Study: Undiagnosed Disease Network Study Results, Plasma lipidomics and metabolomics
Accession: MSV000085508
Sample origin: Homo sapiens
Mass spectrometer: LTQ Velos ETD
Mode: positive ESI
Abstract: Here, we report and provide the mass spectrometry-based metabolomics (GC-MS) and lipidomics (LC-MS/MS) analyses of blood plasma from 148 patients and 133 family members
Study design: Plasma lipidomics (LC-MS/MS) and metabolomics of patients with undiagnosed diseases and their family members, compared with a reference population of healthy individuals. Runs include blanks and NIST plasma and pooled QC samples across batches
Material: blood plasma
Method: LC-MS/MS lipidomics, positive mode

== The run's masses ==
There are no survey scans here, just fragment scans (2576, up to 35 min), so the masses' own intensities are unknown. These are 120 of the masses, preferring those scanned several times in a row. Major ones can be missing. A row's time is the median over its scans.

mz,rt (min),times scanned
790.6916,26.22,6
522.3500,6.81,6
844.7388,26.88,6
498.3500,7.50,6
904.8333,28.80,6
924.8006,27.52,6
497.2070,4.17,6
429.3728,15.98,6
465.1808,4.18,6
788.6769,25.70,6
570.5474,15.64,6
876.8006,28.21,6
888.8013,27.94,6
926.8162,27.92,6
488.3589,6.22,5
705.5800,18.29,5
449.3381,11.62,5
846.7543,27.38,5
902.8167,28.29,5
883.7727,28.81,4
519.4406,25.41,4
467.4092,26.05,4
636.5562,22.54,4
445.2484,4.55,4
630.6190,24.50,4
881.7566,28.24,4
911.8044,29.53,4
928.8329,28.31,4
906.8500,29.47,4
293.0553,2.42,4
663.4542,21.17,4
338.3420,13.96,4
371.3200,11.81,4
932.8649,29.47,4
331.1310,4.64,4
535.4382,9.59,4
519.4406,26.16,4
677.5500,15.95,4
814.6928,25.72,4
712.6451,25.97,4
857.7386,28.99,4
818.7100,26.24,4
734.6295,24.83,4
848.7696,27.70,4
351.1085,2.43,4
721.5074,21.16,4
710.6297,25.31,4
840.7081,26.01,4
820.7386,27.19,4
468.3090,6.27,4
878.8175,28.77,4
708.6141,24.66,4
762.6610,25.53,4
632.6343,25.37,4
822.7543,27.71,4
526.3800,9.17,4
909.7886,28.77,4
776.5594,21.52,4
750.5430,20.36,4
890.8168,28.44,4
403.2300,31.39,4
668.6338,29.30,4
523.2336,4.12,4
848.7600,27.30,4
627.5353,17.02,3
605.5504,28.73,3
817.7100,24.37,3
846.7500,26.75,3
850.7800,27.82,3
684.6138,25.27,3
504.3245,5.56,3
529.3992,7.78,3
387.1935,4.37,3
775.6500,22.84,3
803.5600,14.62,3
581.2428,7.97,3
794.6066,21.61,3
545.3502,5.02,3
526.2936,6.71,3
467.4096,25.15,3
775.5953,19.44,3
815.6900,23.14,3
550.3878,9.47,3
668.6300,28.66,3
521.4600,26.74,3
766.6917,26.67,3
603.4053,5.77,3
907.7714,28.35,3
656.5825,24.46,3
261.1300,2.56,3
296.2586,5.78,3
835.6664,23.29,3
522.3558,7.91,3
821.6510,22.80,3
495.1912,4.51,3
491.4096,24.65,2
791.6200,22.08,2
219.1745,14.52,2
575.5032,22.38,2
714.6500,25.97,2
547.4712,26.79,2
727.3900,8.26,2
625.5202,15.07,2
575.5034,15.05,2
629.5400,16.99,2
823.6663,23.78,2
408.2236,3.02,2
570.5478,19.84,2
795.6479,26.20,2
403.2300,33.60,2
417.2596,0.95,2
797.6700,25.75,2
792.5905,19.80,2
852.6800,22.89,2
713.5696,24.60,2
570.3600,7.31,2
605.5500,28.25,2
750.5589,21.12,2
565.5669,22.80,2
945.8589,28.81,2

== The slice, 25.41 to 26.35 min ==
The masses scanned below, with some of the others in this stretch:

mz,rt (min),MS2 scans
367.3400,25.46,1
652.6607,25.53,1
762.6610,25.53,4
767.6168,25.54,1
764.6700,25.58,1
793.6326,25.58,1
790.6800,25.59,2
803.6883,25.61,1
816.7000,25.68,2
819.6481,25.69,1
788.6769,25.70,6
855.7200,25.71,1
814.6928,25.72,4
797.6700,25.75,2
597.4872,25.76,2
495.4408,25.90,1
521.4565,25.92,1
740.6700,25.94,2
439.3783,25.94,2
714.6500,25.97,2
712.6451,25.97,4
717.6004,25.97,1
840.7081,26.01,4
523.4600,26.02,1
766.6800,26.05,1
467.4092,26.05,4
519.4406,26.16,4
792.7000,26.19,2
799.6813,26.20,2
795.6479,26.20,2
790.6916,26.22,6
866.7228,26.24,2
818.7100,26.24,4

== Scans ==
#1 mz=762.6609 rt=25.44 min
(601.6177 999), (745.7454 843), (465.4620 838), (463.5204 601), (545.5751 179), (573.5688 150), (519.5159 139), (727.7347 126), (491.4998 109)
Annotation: The ion is C47H88NO6+. A better scan would help confirm this.

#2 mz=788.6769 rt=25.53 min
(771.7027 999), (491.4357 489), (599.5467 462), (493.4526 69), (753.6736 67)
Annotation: Ion formula probably C49H90NO6+. A better scan would help confirm this. Some main peaks are unassigned, so the spectrum may be mixed.

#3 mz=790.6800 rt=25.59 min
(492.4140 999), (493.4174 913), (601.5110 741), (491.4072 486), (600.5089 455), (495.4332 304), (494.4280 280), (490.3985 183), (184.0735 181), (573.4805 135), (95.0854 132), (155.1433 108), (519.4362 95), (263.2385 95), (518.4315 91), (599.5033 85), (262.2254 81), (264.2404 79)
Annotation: Low-mass fragments fit 155.1433 C10H19O+, 95.0854 C7H11+.

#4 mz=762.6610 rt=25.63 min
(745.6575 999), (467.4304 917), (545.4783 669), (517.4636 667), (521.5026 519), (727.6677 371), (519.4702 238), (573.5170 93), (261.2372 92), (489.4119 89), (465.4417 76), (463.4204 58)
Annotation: Ion formula probably C47H88NO6+.
Fragment ions: 517.4636 C34H61O3+; 545.4783 C32H65O6+; 745.6575 C47H87NO5+•

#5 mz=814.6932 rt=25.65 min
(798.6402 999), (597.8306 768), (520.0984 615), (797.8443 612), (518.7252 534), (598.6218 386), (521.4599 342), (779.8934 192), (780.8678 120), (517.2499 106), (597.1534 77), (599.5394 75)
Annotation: Ion formula probably C51H92NO6+. A better scan would help confirm this. Some main peaks are unassigned, so the spectrum may be mixed.

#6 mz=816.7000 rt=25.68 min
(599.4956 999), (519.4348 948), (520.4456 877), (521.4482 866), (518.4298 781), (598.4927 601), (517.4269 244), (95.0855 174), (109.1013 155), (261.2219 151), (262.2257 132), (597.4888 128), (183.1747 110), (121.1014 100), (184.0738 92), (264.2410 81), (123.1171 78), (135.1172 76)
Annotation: Ion formula probably C51H92NO6+. What was isolated is the M+2 isotope of that ion.

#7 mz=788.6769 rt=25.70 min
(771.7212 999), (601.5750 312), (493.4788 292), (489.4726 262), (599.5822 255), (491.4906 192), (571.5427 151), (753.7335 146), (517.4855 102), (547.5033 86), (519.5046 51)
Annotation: Ion formula probably C49H90NO6+.

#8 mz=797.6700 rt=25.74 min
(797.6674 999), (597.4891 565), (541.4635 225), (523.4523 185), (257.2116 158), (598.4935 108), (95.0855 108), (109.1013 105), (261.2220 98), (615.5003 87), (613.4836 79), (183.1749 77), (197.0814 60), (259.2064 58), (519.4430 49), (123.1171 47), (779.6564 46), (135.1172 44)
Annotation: Low-mass fragments fit 135.1172 C10H15+, 123.1171 C9H15+, 109.1013 C8H13+, 95.0855 C7H11+.

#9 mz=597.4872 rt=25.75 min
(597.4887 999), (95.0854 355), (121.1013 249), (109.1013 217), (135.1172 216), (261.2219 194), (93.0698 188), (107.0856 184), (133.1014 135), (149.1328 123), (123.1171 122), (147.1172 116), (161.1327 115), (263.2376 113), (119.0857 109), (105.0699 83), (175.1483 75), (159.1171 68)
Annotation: C39H65O4+; most likely C39H66O5 as [M+H-H2O]+. No structure assigned.
Fragment ions: 93.0698 C7H9+; 95.0854 C7H11+; 105.0699 C8H9+; 107.0856 C8H11+; 109.1013 C8H13+; 119.0857 C9H11+; 121.1013 C9H13+; 123.1171 C9H15+; 133.1014 C10H13+; 135.1172 C10H15+; 147.1172 C11H15+; 149.1328 C11H17+; 159.1171 C12H15+; 161.1327 C12H17+; 175.1483 C13H19+; 261.2219 C18H29O+; 263.2376 C18H31O+; 597.4887 C39H65O4+ precursor

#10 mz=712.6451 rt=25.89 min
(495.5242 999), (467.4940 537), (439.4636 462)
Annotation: Ion formula probably C43H86NO6+. A better scan would help confirm this.

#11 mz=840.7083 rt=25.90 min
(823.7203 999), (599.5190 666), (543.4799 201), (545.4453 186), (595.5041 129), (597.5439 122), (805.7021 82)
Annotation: The ion is C53H94NO6+. A better scan would help confirm this.

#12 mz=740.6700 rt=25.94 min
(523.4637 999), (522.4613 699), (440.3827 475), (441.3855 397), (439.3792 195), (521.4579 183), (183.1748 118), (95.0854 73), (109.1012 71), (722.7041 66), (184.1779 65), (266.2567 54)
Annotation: Low-mass fragments fit 109.1012 C8H13+, 95.0854 C7H11+.

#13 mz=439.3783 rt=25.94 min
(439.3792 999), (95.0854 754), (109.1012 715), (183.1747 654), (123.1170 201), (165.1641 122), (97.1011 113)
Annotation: Ion formula probably C27H51O4+. Likely class: Glycerolipids.
Fragment ions: 95.0854 C7H11+; 97.1011 C7H13+; 109.1012 C8H13+; 123.1170 C9H15+; 165.1641 C12H21+; 183.1747 C12H23O+; 439.3792 C27H51O4+ precursor

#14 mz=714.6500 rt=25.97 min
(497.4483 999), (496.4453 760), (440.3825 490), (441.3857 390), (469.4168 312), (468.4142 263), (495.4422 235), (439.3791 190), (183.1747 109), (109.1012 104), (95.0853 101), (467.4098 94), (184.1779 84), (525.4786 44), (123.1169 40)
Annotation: Ion formula probably C43H86NO6+. What was isolated is the M+2 isotope of that ion.

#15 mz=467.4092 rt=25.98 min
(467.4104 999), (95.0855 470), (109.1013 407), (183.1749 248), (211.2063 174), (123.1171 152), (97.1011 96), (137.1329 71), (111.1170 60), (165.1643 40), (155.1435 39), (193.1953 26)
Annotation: Ion formula probably C29H55O4+. Likely class: Glycerolipids.
Fragment ions: 95.0855 C7H11+; 97.1011 C7H13+; 109.1013 C8H13+; 111.1170 C8H15+; 123.1171 C9H15+; 137.1329 C10H17+; 155.1435 C10H19O+; 165.1643 C12H21+; 183.1749 C12H23O+; 193.1953 C14H25+; 211.2063 C14H27O+; 467.4104 C29H55O4+ precursor

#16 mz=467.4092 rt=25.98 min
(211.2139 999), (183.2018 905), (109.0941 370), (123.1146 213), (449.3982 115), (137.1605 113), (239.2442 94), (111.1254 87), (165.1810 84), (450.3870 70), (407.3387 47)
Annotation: Ion formula probably C29H55O4+. A better scan would help confirm this.

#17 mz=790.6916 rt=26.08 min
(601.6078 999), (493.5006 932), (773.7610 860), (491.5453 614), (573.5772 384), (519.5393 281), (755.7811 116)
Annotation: Ion formula probably C49H92NO6+.

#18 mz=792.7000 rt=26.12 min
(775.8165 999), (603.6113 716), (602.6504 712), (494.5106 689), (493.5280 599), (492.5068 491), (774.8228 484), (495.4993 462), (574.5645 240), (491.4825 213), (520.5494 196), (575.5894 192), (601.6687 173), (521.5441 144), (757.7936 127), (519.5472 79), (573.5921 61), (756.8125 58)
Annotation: Ion formula probably C49H92NO6+. What was isolated is the M+2 isotope of that ion.

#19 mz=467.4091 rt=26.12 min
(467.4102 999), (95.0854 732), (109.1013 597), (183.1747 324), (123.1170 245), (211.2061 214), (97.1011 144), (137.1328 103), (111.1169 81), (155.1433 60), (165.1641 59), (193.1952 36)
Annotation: Ion formula probably C29H55O4+.
Fragment ions: 95.0854 C7H11+; 97.1011 C7H13+; 109.1013 C8H13+; 111.1169 C8H15+; 123.1170 C9H15+; 137.1328 C10H17+; 155.1433 C10H19O+; 165.1641 C12H21+; 183.1747 C12H23O+; 193.1952 C14H25+; 211.2061 C14H27O+; 467.4102 C29H55O4+ precursor

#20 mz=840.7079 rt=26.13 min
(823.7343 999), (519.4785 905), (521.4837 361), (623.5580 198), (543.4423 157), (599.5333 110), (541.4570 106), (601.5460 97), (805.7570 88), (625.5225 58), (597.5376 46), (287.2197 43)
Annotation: Ion formula probably C53H94NO6+.

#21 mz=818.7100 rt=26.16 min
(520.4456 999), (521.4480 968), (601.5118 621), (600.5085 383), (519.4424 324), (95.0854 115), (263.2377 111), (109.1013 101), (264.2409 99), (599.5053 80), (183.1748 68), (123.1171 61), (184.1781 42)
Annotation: Low-mass fragments fit 123.1171 C9H15+, 109.1013 C8H13+, 95.0854 C7H11+.

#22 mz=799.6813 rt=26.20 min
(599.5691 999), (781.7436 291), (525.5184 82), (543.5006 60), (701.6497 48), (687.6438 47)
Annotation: Ion formula probably C51H91O6+. This ion alone may not settle the call. Some main peaks are unassigned, so the spectrum may be mixed.

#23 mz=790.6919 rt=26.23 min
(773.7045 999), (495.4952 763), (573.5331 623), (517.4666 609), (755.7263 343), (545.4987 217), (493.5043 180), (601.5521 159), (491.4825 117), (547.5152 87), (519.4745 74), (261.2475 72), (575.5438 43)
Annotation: The ion is C49H92NO6+. A better scan would help confirm this.

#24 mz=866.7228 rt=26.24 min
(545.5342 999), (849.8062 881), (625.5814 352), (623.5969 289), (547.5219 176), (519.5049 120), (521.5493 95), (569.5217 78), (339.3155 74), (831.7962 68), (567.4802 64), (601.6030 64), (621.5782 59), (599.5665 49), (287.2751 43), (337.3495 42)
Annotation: Ion formula probably C55H96NO6+.

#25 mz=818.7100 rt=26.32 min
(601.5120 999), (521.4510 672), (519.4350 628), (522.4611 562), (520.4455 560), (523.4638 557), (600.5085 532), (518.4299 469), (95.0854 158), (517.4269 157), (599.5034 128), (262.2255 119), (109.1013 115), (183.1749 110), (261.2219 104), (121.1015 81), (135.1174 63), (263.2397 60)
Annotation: Low-mass fragments fit 135.1174 C10H15+, 121.1015 C9H13+, 109.1013 C8H13+, 95.0854 C7H11+.

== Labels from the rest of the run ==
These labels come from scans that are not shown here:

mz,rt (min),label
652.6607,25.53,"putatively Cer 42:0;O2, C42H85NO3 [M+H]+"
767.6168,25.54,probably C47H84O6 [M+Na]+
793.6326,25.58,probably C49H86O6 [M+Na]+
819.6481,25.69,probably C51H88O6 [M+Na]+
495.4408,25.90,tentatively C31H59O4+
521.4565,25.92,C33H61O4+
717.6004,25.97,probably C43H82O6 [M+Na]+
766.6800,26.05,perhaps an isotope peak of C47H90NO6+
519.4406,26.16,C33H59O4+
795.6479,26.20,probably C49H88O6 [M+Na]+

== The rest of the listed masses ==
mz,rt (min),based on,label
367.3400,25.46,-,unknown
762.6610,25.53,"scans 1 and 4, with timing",probably [M+NH4]+ of the molecule that gives 767.6168 (C47H84O6)
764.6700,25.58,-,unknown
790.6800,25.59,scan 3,unknown
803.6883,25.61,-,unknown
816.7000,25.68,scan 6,perhaps an isotope peak of C51H92NO6+
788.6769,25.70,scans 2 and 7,tentatively C49H90NO6+ (the spectrum may be mixed)
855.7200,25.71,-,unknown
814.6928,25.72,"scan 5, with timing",probably [M+NH4]+ of the molecule that gives 819.6481 (C51H88O6)
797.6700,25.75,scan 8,unknown
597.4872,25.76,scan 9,probably C39H66O5 [M+H-H2O]+
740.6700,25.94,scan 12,unknown
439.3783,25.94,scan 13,tentatively C27H51O4+
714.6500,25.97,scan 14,perhaps an isotope peak of C43H86NO6+
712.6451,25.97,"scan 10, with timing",probably [M+NH4]+ of the molecule that gives 717.6004 (C43H82O6)
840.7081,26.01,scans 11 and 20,probably C53H94NO6+
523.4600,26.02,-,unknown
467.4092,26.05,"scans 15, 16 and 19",tentatively C29H55O4+
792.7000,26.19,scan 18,perhaps an isotope peak of C49H92NO6+
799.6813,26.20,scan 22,tentatively C51H91O6+ (the spectrum may be mixed)
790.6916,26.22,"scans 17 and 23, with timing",probably [M+NH4]+ of the molecule that gives 795.6479 (C49H88O6)
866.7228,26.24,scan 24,tentatively C55H96NO6+
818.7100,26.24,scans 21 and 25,unknown

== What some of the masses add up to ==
- At 25.54 min, 2 masses probably come from one molecule, C47H84O6: 767.6168 [M+Na]+ and 762.6610 [M+NH4]+.
- At 25.69 min, 2 masses probably come from one molecule, C51H88O6: 819.6481 [M+Na]+ and 814.6928 [M+NH4]+.
- At 25.97 min, 2 masses probably come from one molecule, C43H82O6: 717.6004 [M+Na]+ and 712.6451 [M+NH4]+.
- At 26.20 min, 2 masses probably come from one molecule, C49H88O6: 795.6479 [M+Na]+ and 790.6916 [M+NH4]+.